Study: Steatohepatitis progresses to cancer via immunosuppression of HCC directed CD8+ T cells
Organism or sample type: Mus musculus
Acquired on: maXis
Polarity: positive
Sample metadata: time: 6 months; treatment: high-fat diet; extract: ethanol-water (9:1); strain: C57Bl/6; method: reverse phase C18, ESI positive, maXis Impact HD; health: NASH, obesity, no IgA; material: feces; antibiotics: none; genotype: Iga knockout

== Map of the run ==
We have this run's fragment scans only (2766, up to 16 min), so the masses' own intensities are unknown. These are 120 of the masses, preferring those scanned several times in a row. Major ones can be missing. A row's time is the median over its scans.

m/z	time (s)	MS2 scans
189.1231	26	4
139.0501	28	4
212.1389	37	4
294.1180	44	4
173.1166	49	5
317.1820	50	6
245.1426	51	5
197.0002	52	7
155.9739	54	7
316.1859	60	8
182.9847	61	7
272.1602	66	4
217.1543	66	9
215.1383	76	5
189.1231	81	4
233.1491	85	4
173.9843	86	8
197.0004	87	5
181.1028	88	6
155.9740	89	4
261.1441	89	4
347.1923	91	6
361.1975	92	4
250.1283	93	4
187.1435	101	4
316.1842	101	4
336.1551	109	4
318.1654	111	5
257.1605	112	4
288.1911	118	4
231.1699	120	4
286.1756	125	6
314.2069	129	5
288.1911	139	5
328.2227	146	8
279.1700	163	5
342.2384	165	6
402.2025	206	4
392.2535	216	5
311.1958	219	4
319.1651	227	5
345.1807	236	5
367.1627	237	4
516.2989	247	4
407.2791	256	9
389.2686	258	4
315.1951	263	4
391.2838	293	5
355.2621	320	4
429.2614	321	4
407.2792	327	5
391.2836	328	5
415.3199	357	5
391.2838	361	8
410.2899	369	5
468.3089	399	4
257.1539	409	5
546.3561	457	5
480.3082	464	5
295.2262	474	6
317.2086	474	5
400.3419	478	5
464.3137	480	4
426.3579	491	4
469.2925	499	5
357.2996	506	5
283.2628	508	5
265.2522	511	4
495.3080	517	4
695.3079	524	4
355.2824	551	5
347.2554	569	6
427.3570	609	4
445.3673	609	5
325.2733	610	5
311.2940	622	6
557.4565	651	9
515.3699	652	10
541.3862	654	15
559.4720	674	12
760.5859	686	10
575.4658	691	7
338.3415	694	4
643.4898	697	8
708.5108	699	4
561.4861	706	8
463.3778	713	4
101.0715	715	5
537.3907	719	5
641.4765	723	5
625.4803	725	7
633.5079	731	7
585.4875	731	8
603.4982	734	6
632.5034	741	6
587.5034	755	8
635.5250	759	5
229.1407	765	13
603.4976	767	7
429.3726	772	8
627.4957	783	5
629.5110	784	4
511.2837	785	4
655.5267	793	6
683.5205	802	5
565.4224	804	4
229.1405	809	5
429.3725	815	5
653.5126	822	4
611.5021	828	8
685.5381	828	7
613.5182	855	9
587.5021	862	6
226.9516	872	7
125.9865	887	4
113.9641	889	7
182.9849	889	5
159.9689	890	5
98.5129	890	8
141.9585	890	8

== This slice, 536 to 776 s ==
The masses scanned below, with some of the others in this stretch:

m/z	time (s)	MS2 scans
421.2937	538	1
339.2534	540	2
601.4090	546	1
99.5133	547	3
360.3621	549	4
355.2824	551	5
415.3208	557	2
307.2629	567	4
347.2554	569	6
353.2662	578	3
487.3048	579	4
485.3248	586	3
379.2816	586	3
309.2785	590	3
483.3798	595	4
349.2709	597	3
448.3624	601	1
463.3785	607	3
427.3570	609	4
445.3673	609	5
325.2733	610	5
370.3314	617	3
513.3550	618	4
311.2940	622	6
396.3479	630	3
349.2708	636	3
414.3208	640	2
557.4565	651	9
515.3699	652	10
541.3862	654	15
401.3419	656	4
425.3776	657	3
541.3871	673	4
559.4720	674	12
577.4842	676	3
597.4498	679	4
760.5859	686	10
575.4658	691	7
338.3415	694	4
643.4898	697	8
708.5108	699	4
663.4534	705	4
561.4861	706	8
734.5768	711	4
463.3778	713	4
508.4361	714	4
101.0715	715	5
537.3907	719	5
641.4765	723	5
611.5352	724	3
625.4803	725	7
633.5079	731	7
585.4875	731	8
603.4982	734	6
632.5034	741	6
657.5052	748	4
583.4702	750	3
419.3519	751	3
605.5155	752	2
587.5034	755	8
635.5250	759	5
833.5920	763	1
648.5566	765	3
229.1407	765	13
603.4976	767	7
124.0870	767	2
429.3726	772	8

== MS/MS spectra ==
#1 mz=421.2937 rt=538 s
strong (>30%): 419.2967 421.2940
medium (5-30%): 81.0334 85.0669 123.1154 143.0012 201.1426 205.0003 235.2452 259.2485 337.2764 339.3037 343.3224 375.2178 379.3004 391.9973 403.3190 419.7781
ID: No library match. No confident formula. By mass alone: 81.0334 C5H5O+.

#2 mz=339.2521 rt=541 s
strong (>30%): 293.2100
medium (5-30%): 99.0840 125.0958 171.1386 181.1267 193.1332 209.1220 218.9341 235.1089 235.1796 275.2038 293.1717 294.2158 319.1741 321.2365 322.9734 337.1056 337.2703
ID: Peaks explained: 293.2100 C18H29O3+, 171.1386 C10H19O2+, 125.0958 C8H13O+. The ion is C20H35O4+. (p = 0.98)

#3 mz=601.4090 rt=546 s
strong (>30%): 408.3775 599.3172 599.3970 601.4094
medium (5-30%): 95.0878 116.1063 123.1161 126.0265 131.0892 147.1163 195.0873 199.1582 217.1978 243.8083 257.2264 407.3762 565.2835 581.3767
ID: Assigned ions: 257.2264 C19H29+, 147.1163 C11H15+, 123.1161 C9H15+. Ion formula probably C36H57O7+.

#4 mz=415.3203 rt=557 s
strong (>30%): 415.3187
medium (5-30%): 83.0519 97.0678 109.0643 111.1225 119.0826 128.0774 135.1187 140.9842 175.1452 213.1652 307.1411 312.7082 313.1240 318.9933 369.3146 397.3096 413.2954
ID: Ion formula probably C27H43O3+.

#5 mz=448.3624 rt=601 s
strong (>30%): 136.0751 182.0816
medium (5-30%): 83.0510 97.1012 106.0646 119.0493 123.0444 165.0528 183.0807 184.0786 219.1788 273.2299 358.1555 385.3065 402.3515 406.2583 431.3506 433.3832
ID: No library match. Ranked ion formulas (unconfirmed): C24H50NO6+, score 0.53. If right, neutral C24H46O6, [M+NH4]+. By mass alone: 123.0444 C7H7O2+, 106.0646 C7H8N+, 97.1012 C7H13+.

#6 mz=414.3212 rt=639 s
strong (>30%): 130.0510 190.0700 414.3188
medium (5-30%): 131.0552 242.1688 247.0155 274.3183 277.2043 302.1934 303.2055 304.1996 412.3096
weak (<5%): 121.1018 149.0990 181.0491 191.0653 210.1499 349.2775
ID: Fragments: 190.0700 C7H12NO5+, 181.0491 C9H9O4+, 121.1018 C9H13+. Ion formula probably C23H44NO5+.

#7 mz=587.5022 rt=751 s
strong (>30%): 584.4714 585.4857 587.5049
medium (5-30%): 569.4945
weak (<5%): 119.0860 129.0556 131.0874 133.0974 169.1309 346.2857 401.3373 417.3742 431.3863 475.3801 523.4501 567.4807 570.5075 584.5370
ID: Ion formula probably C38H67O4+.

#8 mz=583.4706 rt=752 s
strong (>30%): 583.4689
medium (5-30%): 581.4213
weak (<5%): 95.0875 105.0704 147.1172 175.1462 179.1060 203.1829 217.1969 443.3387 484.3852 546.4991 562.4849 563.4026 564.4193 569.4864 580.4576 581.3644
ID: Ion formula probably C36H64NaO4+. This ion alone may not settle the call.

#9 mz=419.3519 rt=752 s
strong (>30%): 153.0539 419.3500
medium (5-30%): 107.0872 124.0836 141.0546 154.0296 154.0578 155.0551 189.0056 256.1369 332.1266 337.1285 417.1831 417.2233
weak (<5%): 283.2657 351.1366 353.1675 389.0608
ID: Peaks explained: 153.0539 C8H9O3+, 141.0546 C7H9O3+. Ion formula probably C27H47O3+. (p = 0.61).
Candidates for C27H46O3 [M+H]+, with the chance of each: methyl 4-nonadecoxybenzoate, CCCCCCCCCCCCCCCCCCCOc1ccc(C(=O)OC)cc1: 0.13; cholest-5-ene-3beta,7alpha,26-triol, CC(CO)CCCC(C)C1CCC2C3C(O)C=C4CC(O)CCC4(C)C3CCC12C: 0.03; none of these: 0.84

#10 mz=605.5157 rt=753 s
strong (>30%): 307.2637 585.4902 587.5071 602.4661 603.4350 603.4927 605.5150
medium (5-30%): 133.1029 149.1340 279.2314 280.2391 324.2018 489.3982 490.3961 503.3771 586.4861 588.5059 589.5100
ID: Ion formula probably C38H69O5+. A better scan would help confirm this.

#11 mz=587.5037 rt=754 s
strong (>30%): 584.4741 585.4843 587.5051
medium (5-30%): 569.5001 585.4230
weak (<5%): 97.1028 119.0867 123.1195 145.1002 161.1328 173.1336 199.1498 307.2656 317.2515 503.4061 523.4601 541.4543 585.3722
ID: Ion formula probably C38H67O4+. A better scan would help confirm this.

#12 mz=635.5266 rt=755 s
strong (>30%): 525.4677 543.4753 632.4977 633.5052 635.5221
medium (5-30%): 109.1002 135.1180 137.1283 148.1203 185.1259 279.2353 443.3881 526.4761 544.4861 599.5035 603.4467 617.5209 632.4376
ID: Ion formula probably C39H71O6+.

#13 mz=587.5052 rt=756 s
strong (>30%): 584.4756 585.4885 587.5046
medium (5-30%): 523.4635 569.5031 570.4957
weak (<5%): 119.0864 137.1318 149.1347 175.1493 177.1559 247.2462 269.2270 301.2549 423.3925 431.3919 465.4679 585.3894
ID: Ion formula probably C38H67O4+. A better scan would help confirm this.

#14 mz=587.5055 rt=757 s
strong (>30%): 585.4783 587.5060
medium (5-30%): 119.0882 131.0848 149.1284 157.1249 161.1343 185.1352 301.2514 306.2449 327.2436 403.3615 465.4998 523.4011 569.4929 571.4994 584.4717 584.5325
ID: Ion formula probably C38H67O4+. A better scan would help confirm this.

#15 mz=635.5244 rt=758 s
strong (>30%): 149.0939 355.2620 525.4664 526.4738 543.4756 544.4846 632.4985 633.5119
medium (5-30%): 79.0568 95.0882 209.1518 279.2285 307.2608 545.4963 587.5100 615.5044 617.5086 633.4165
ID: The ion is C39H71O6+.

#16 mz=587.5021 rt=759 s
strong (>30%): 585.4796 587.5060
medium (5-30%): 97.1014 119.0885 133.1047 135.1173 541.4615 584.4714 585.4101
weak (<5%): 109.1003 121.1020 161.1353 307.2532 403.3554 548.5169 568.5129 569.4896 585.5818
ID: Assigned ions: 541.4615 C36H61O3+, 135.1173 C10H15+, 121.1020 C9H13+, 97.1014 C7H13+. Ion formula probably C38H67O4+.

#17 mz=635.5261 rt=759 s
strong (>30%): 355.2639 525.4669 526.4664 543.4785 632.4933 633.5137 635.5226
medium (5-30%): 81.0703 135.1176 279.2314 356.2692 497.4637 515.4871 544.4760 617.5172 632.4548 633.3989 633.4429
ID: The ion is C39H71O6+. A better scan would help confirm this.

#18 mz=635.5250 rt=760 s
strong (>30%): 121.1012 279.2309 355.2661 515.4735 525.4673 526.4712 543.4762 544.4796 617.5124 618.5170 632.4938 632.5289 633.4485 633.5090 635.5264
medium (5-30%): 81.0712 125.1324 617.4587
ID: The ion is C39H71O6+.

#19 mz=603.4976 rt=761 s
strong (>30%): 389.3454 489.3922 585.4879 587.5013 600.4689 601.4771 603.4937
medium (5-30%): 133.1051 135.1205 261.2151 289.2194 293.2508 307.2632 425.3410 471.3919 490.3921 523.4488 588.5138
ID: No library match. No confident formula. Precursor loses H2O to 585.4879.

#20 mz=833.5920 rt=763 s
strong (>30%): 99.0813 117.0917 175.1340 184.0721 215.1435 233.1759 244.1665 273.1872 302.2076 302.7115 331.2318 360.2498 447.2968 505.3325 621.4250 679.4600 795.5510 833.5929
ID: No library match. No confident formula. By mass alone: 117.0917 C6H13O2+.

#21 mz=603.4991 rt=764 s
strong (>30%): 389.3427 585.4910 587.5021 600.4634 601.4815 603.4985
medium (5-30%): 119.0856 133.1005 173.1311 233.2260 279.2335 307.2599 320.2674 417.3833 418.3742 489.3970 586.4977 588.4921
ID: Ion formula probably C38H67O5+.

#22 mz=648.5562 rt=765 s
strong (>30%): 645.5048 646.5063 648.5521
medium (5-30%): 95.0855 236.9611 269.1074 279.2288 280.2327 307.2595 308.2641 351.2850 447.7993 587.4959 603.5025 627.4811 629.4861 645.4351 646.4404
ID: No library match. No confident formula. By mass alone: 95.0855 C7H11+.

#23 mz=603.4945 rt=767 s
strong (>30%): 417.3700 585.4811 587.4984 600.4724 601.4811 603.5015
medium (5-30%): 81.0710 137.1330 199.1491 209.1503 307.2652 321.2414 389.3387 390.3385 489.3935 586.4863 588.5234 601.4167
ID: The ion is C38H67O5+. A better scan would help confirm this.

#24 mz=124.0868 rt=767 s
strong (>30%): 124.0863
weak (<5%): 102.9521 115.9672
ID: The ion is C6H10N3+. A better scan would help confirm this.

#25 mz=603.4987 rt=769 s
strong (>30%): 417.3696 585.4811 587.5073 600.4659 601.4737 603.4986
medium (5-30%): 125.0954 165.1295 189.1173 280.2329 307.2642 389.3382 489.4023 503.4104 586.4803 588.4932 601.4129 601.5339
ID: Ion formula probably C38H67O5+.

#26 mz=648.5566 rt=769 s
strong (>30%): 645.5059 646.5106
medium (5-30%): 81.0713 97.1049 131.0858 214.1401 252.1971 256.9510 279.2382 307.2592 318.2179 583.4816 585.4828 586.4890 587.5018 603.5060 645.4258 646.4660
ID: Ion formula probably C40H74NO5+.

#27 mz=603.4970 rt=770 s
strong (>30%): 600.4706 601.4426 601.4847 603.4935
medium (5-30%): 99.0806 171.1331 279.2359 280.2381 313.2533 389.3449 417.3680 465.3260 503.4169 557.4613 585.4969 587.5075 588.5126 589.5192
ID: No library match. No confident formula. By mass alone: 99.0806 C6H11O+.

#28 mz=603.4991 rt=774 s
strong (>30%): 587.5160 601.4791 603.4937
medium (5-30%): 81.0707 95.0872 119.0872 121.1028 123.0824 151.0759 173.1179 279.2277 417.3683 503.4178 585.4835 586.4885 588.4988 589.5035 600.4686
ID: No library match. No confident formula. By mass alone: 173.1179 C9H17O3+, 151.0759 C9H11O2+.

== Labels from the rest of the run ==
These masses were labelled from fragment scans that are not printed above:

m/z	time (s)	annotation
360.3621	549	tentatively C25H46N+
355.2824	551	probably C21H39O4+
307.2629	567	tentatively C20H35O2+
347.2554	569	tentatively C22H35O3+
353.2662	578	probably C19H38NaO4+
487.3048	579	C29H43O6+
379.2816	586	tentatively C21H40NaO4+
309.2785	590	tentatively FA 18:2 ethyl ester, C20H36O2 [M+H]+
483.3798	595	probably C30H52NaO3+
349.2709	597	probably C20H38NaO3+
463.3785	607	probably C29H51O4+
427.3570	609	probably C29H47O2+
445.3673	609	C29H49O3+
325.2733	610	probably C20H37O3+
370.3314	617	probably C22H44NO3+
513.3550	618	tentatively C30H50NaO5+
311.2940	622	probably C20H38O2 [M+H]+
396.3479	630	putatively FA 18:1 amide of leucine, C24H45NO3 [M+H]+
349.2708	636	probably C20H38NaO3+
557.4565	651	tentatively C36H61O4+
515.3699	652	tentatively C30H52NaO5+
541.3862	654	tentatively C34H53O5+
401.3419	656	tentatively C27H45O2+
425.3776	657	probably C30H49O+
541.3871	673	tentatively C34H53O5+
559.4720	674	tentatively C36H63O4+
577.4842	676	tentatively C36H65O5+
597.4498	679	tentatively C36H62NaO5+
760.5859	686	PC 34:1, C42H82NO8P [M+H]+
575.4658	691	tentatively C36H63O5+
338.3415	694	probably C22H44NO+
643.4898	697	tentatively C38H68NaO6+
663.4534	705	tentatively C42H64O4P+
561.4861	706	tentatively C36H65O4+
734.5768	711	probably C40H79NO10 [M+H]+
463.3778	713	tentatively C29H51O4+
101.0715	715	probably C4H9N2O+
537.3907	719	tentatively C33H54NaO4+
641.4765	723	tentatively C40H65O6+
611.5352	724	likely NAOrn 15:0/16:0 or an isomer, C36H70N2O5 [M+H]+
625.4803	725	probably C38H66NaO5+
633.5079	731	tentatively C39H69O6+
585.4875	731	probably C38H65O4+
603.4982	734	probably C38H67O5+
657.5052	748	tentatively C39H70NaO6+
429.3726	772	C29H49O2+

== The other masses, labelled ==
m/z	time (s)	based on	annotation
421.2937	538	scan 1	unknown
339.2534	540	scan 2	C20H35O4+
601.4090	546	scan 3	tentatively C36H57O7+
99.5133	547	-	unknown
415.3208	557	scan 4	tentatively C27H43O3+
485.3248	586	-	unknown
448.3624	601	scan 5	unknown
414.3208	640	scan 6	tentatively C23H44NO5+
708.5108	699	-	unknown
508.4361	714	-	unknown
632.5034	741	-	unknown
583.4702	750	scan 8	tentatively C36H64NaO4+
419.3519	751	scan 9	tentatively C27H47O3+
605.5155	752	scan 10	tentatively C38H69O5+
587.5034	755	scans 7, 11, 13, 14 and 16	tentatively C38H67O4+
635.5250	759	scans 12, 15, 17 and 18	tentatively C39H71O6+
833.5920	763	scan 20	unknown
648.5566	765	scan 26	tentatively C40H74NO5+
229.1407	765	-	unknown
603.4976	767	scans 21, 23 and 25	tentatively C38H67O5+
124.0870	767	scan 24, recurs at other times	probably C6H10N3+ (perhaps background, or a peak's tail)